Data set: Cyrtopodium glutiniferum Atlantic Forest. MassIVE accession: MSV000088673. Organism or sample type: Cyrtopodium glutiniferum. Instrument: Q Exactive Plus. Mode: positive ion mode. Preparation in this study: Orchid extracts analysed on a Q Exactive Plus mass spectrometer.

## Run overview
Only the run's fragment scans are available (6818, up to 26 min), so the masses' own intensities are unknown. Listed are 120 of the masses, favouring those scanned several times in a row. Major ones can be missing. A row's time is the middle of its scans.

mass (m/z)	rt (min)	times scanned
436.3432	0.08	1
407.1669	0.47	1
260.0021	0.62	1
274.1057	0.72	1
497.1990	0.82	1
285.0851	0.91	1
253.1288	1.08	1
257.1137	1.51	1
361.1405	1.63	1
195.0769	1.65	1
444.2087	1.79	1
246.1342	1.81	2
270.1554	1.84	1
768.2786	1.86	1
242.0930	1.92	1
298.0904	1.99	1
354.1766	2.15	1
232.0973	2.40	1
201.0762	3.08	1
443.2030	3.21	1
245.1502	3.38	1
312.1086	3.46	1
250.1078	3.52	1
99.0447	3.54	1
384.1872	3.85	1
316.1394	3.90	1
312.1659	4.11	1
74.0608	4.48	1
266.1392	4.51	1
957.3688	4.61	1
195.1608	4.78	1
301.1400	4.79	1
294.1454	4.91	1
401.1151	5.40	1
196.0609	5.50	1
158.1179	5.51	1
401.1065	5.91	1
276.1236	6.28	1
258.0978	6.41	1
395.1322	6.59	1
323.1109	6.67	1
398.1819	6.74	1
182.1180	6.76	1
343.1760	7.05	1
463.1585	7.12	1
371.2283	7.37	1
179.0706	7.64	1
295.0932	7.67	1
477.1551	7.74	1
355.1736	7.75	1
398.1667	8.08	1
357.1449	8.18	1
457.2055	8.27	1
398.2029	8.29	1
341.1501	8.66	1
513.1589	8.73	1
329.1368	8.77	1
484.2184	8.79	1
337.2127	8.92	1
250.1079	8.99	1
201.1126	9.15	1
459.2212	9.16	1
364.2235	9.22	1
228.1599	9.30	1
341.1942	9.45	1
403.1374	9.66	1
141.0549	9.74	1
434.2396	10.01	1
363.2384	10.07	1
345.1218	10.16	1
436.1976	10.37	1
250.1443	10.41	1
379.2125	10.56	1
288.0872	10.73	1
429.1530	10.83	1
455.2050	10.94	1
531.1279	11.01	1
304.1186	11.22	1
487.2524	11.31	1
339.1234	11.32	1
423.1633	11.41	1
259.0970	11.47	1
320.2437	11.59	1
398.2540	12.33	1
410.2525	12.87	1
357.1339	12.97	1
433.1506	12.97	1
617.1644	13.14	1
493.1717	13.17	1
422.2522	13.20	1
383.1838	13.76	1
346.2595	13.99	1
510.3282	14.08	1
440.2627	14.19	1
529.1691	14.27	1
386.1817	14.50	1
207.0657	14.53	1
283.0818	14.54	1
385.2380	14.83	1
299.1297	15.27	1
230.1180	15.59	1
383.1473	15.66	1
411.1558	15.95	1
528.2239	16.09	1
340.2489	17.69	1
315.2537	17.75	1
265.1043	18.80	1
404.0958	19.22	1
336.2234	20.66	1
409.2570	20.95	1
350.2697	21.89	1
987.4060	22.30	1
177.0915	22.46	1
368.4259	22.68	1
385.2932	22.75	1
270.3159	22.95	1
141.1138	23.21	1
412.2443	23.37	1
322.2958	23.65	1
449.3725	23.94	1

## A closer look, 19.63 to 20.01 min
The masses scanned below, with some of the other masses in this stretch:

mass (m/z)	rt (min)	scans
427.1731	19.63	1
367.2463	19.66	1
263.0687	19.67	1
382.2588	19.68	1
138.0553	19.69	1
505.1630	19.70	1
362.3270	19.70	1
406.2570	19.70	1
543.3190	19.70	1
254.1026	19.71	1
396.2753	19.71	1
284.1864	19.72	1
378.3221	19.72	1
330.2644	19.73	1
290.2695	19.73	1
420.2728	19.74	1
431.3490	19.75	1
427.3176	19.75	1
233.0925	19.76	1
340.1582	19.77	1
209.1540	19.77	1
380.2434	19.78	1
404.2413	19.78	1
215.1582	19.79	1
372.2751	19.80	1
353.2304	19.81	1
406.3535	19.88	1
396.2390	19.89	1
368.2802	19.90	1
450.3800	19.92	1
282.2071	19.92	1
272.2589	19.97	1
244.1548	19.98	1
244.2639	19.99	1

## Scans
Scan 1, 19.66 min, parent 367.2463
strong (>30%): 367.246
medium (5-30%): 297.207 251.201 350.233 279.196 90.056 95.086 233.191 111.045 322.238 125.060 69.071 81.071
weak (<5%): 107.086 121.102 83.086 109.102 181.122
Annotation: Ion formula probably C19H36NaO5+. The call may need more than this one scan.
Peak formulas, by exact mass: 367.246 C19H36NaO5+ precursor | 297.207 C17H29O4+ | 279.196 C17H27O3+ | 251.201 C16H27O2+ | 233.191 C16H25O+ | 181.122 C11H17O2+ | 125.060 C7H9O2+ | 121.102 C9H13+ | 111.045 C6H7O2+ | 109.102 C8H13+ | 107.086 C8H11+ | 95.086 C7H11+ | 83.086 C6H11+ | 81.071 C6H9+ | 69.071 C5H9+
Chance of each structure for C19H36O5 [M+Na]+: bempedoic acid, CC(C)(CCCCCC(O)CCCCCC(C)(C)C(=O)O)C(=O)O (0.19) | none of these (0.81)

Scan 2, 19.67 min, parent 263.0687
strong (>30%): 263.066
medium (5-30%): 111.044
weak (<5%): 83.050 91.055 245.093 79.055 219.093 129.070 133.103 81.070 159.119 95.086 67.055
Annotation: Formula candidates: C10H16O6P+, score 0.49. Fragments with one fitting formula: 111.044 C6H7O2+, 95.086 C7H11+, 91.055 C7H7+, 83.050 C5H7O+, 81.070 C6H9+, 79.055 C6H7+. Commonly read as 91.055 (benzyl or tropylium), though other structures fit.

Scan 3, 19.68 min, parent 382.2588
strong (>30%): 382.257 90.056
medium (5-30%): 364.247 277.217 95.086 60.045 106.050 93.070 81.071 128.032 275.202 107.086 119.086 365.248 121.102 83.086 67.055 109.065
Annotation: Fragments with one fitting formula: 121.102 C9H13+, 119.086 C9H11+, 109.065 C7H9O+, 107.086 C8H11+, 106.050 C3H8NO3+, 95.086 C7H11+, 93.070 C7H9+, 90.056 C3H8NO2+, 83.086 C6H11+, 81.071 C6H9+, 67.055 C5H7+.

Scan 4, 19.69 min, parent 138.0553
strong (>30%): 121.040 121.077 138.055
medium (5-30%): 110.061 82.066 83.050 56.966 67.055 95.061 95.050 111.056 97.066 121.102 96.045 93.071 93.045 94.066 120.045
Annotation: Ion formula probably C7H8NO2+. Much of the strong signal is not assigned to this ion.

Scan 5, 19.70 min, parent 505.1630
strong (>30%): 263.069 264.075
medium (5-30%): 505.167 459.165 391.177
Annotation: Ion formula probably C30H26NaO6+.
Peak formulas, by exact mass: 505.167 C30H26NaO6+ precursor | 263.069 C15H12NaO3+

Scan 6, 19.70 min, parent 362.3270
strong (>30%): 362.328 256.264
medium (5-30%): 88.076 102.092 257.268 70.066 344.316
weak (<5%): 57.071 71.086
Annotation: C20H44NO4+; most likely C20H43NO4 as [M+H]+. No structure assigned.
Peak formulas, by exact mass: 362.328 C20H44NO4+ precursor | 256.264 C16H34NO+ | 102.092 C5H12NO+ | 88.076 C4H10NO+ | 71.086 C5H11+ | 70.066 C4H8N+ | 57.071 C4H9+
Chance of each structure for C20H43NO4 [M+H]+: CCCCCCCCCCCCN(CCO)CCOCCOCCO (in silico) (0.15) | CCCCCCCCCCCCN(CCOCCO)CCOCCO (0.06) | none of these (0.79)

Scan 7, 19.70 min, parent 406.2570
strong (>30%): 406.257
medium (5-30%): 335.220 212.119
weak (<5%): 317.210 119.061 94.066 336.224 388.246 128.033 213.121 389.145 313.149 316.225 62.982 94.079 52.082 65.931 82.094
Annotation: Fragments with one fitting formula: 119.061 C7H7N2+, 94.066 C6H8N+.

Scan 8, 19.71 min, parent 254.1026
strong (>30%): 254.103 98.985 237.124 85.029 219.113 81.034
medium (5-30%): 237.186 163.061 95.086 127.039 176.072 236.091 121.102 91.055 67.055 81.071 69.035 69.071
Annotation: The ion is C12H16NO5+. Another ion of the same compound would help confirm this.
Peak formulas, by exact mass: 254.103 C12H16NO5+ precursor | 176.072 C10H10NO2+ (loss of C2H6O3) | 163.061 C6H11O5+ (loss of C6H5N) | 127.039 C6H7O3+ | 121.102 C9H13+ | 95.086 C7H11+ | 91.055 C7H7+ | 85.029 C4H5O2+ | 81.071 C6H9+ | 81.034 C5H5O+ | 69.071 C5H9+ | 69.035 C4H5O+ | 67.055 C5H7+

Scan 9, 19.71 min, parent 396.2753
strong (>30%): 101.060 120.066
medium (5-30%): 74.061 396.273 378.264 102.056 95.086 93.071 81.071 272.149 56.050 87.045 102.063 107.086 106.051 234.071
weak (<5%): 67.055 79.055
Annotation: Ion formula probably C22H38NO5+. The call may need more than this one scan.
Peak formulas, by exact mass: 396.273 C22H38NO5+ precursor | 120.066 C4H10NO3+ | 107.086 C8H11+ | 106.051 C3H8NO3+ | 102.056 C4H8NO2+ | 101.060 C5H9O2+ | 95.086 C7H11+ | 93.071 C7H9+ | 87.045 C4H7O2+ | 81.071 C6H9+ | 79.055 C6H7+ | 74.061 C3H8NO+ | 67.055 C5H7+ | 56.050 C3H6N+

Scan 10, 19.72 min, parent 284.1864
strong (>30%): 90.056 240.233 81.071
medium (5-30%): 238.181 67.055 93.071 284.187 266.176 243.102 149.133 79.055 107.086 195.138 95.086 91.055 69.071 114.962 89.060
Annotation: The ion is C15H26NO4+. Likely class: Carboxylic acids and derivatives.
Peak formulas, by exact mass: 284.187 C15H26NO4+ precursor | 266.176 C15H24NO3+ (loss of H2O) | 238.181 C14H24NO2+ (loss of CH2O2) | 195.138 C12H19O2+ (loss of C3H7NO2) | 149.133 C11H17+ | 107.086 C8H11+ | 95.086 C7H11+ | 93.071 C7H9+ | 91.055 C7H7+ | 90.056 C3H8NO2+ | 81.071 C6H9+ | 79.055 C6H7+ | 69.071 C5H9+ | 67.055 C5H7+

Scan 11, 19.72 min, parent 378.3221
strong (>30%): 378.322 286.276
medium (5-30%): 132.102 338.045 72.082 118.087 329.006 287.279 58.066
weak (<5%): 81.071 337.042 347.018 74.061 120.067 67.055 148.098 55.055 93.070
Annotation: Ion formula probably C20H44NO5+.
Peak formulas, by exact mass: 378.322 C20H44NO5+ precursor | 286.276 C17H36NO2+ (loss of C3H8O3) | 148.098 C6H14NO3+ | 132.102 C6H14NO2+ | 120.067 C4H10NO3+ | 118.087 C5H12NO2+ | 93.070 C7H9+ | 81.071 C6H9+ | 74.061 C3H8NO+ | 72.082 C4H10N+ | 67.055 C5H7+ | 58.066 C3H8N+ | 55.055 C4H7+

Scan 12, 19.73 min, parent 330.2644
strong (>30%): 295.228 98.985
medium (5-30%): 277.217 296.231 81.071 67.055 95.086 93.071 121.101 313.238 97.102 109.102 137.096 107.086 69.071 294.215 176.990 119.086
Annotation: C18H36NO4+; most likely C18H32O4 as [M+NH4]+. No structure assigned.
Peak formulas, by exact mass: 313.238 C18H33O4+ (loss of NH3) | 295.228 C18H31O3+ (loss of H2O + NH3) | 277.217 C18H29O2+ (loss of 2 H2O + NH3) | 137.096 C9H13O+ | 121.101 C9H13+ | 119.086 C9H11+ | 109.102 C8H13+ | 107.086 C8H11+ | 97.102 C7H13+ | 95.086 C7H11+ | 93.071 C7H9+ | 81.071 C6H9+ | 69.071 C5H9+ | 67.055 C5H7+

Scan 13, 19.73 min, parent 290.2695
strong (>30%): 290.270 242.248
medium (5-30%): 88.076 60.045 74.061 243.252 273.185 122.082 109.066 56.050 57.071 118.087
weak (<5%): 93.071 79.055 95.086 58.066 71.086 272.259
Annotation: Ion formula probably C16H36NO3+.
Peak formulas, by exact mass: 290.270 C16H36NO3+ precursor | 272.259 C16H34NO2+ (loss of H2O) | 242.248 C15H32NO+ (loss of CH4O2) | 122.082 C4H12NO3+ | 118.087 C5H12NO2+ | 109.066 C7H9O+ | 95.086 C7H11+ | 93.071 C7H9+ | 88.076 C4H10NO+ | 79.055 C6H7+ | 74.061 C3H8NO+ | 71.086 C5H11+ | 60.045 C2H6NO+ | 58.066 C3H8N+ | 57.071 C4H9+ | 56.050 C3H6N+

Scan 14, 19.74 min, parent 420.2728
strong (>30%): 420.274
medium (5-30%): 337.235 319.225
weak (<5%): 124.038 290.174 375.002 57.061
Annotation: C22H39NNaO5+; most likely C22H39NO5 as [M+Na]+. No structure assigned.

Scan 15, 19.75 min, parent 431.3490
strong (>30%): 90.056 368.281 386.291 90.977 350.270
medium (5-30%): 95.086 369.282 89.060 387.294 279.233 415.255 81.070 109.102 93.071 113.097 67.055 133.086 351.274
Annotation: Formula candidates: C23H47N2O5+, score 0.52. If right, neutral C23H46N2O5, [M+H]+. Assuming C23H47N2O5+: fragments: 386.291 C21H40NO5+, 368.281 C21H38NO4+, 350.270 C21H36NO3+, 113.097 C7H13O+, 109.102 C8H13+, 95.086 C7H11+, 93.071 C7H9+, 90.056 C3H8NO2+, 81.070 C6H9+, 67.055 C5H7+. Neutral losses: C2H7N to 386.291.

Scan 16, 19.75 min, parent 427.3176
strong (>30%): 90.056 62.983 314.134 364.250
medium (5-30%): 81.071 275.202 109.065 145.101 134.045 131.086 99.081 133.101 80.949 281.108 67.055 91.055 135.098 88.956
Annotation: Ion formula probably C23H43N2O5+.
Peak formulas, by exact mass: 364.250 C21H34NO4+ | 145.101 C11H13+ | 134.045 C4H8NO4+ | 133.101 C10H13+ | 131.086 C10H11+ | 109.065 C7H9O+ | 99.081 C6H11O+ | 91.055 C7H7+ | 90.056 C3H8NO2+ | 81.071 C6H9+ | 67.055 C5H7+

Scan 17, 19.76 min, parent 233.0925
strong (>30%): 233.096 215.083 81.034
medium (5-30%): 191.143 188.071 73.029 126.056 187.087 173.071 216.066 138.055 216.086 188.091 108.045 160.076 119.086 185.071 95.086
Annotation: Neutral losses: H2O to 215.083, CH3NO to 188.071, CH2O2 to 187.087, C2H4O2 to 173.071. Fragments with one fitting formula: 173.071 C10H9N2O+, 126.056 C6H8NO2+, 119.086 C9H11+, 108.045 C6H6NO+, 95.086 C7H11+, 81.034 C5H5O+, 73.029 C3H5O2+.

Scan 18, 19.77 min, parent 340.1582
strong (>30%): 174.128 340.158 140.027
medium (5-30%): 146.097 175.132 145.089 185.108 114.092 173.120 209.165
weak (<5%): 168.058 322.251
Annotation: C20H23ClN3+; most likely C20H23ClN3 as [M]+. No structure assigned.
Peak formulas, by exact mass: 340.158 C20H23ClN3+ precursor | 185.108 C12H13N2+ | 174.128 C12H16N+ | 168.058 C9H11ClN+ | 146.097 C10H12N+ | 140.027 C7H7ClN+
Chance of each structure for C20H23ClN3 [M]+: CC[N+]1=C(C=NN(C)c2ccc(Cl)cc2)C(C)(C)c2ccccc21 (0.32) | none of these (0.68)

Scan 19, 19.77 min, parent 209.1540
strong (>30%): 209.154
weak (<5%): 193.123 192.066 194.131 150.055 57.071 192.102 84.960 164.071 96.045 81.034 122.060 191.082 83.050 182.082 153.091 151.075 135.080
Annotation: Ion formula probably C13H21O2+.
Peak formulas, by exact mass: 209.154 C13H21O2+ precursor | 194.131 C12H18O2+• | 193.123 C12H17O2+ (loss of CH4) | 153.091 C9H13O2+ (loss of C4H8) | 151.075 C9H11O2+ (loss of C4H10) | 135.080 C9H11O+ (loss of C4H10O) | 83.050 C5H7O+ | 81.034 C5H5O+ | 57.071 C4H9+

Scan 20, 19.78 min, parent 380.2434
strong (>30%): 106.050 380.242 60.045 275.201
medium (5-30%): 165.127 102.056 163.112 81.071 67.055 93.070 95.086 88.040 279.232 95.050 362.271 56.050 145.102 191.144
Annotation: Fragments with one fitting formula: 145.102 C11H13+, 106.050 C3H8NO3+, 102.056 C4H8NO2+, 95.086 C7H11+, 95.050 C6H7O+, 93.070 C7H9+, 88.040 C3H6NO2+, 81.071 C6H9+, 67.055 C5H7+.

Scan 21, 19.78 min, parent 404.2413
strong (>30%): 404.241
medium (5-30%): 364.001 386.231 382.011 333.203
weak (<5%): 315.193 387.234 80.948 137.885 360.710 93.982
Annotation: The ion is C21H35NNaO5+. This scan alone may not settle the call.

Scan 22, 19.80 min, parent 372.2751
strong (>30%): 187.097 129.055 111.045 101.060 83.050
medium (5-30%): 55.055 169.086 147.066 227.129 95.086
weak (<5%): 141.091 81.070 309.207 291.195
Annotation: C20H38NO5+; most likely C20H34O5 as [M+NH4]+. No structure assigned.
Peak formulas, by exact mass: 227.129 C12H19O4+ | 187.097 C9H15O4+ | 169.086 C9H13O3+ | 147.066 C6H11O4+ | 141.091 C8H13O2+ | 129.055 C6H9O3+ | 111.045 C6H7O2+ | 101.060 C5H9O2+ | 95.086 C7H11+ | 83.050 C5H7O+ | 81.070 C6H9+ | 55.055 C4H7+

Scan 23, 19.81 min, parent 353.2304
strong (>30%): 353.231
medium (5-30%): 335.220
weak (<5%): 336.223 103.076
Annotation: The ion is C18H34NaO5+.
Peak formulas, by exact mass: 353.231 C18H34NaO5+ precursor | 335.220 C18H32NaO4+ (loss of H2O) | 103.076 C5H11O2+

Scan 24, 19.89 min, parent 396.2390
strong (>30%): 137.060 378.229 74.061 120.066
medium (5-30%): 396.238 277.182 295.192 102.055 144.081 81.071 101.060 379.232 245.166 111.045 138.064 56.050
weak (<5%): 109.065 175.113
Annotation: The ion is C21H34NO6+.
Peak formulas, by exact mass: 396.238 C21H34NO6+ precursor | 378.229 C21H32NO5+ (loss of H2O) | 295.192 C17H27O4+ | 277.182 C17H25O3+ | 175.113 C12H15O+ | 144.081 C10H10N+ | 137.060 C8H9O2+ | 120.066 C4H10NO3+ | 111.045 C6H7O2+ | 109.065 C7H9O+ | 102.055 C4H8NO2+ | 101.060 C5H9O2+ | 81.071 C6H9+ | 74.061 C3H8NO+ | 56.050 C3H6N+

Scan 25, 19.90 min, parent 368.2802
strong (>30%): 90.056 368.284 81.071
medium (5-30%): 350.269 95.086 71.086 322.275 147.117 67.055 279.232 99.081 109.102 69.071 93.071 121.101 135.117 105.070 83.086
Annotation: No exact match. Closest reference: FA 19:2 amide of alanine ([M+H]+ 366.3003), shifted by +1.9793 (+O -CH2). Ion C21H38NO4+, neutral C21H37NO4. The link is tentative.
Peak formulas, by exact mass: 368.284 C21H38NO4+ precursor | 147.117 C11H15+ | 135.117 C10H15+ | 121.101 C9H13+ | 109.102 C8H13+ | 105.070 C8H9+ | 99.081 C6H11O+ | 95.086 C7H11+ | 93.071 C7H9+ | 90.056 C3H8NO2+ | 83.086 C6H11+ | 81.071 C6H9+ | 71.086 C5H11+ | 69.071 C5H9+ | 67.055 C5H7+

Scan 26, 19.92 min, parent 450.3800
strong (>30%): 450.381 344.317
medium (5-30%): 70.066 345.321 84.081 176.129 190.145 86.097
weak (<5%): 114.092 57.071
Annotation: The ion is C24H52NO6+.
Peak formulas, by exact mass: 450.381 C24H52NO6+ precursor | 344.317 C20H42NO3+ | 190.145 C9H20NO3+ | 176.129 C8H18NO3+ | 114.092 C6H12NO+ | 86.097 C5H12N+ | 84.081 C5H10N+ | 70.066 C4H8N+

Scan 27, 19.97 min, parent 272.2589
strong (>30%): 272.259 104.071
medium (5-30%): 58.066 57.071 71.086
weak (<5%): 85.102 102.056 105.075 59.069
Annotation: C16H34NO2+; most likely C16H33NO2 as [M+H]+. No structure assigned. Likely class: Carboxylic acids and derivatives.
Peak formulas, by exact mass: 272.259 C16H34NO2+ precursor | 104.071 C4H10NO2+ | 102.056 C4H8NO2+ | 85.102 C6H13+ | 71.086 C5H11+ | 58.066 C3H8N+ | 57.071 C4H9+
Chance of each structure for C16H33NO2 [M+H]+: 2-(Dodecyldimethylammonio)acetate, CCCCCCCCCCCC[N+](C)(C)CC(=O)[O-] (0.61) | none of these (0.39)

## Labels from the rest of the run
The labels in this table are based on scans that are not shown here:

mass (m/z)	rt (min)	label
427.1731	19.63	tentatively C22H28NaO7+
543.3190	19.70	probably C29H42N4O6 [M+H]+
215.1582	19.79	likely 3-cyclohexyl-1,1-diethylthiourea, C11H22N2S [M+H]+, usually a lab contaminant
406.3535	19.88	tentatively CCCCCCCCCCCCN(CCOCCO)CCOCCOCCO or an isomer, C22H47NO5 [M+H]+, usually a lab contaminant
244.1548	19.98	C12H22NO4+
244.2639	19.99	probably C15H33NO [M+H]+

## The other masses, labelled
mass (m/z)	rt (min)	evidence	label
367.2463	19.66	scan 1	tentatively C19H36NaO5+
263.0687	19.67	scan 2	unlabelled
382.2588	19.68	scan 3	unlabelled
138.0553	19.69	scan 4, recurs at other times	tentatively C7H8NO2+ (the spectrum may be mixed) (perhaps background, or a peak's tail)
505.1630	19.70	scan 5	tentatively C30H26NaO6+
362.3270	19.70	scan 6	probably C20H43NO4 [M+H]+
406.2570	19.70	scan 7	unlabelled
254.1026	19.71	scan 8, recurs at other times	probably C12H16NO5+ (perhaps background, or a peak's tail)
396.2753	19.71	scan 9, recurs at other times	tentatively C22H38NO5+ (perhaps background, or a peak's tail)
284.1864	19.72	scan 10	C15H26NO4+
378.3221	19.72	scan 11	tentatively C20H44NO5+
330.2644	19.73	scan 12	probably C18H32O4 [M+NH4]+
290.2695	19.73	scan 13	tentatively C16H36NO3+
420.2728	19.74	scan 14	probably C22H39NO5 [M+Na]+
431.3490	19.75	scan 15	unlabelled
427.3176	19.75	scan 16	tentatively C23H43N2O5+
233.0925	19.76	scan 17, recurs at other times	unlabelled (perhaps background, or a peak's tail)
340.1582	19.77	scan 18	probably C20H23ClN3 [M]+
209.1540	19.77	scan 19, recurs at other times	tentatively C13H21O2+ (perhaps background, or a peak's tail)
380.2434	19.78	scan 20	unlabelled
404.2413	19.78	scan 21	probably C21H35NNaO5+
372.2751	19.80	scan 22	probably C20H34O5 [M+NH4]+
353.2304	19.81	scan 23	C18H34NaO5+
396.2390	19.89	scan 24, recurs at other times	C21H34NO6+ (perhaps background, or a peak's tail)
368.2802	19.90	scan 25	probably C21H37NO4 [M+H]+
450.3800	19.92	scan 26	C24H52NO6+
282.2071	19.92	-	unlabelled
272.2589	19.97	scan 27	probably C16H33NO2 [M+H]+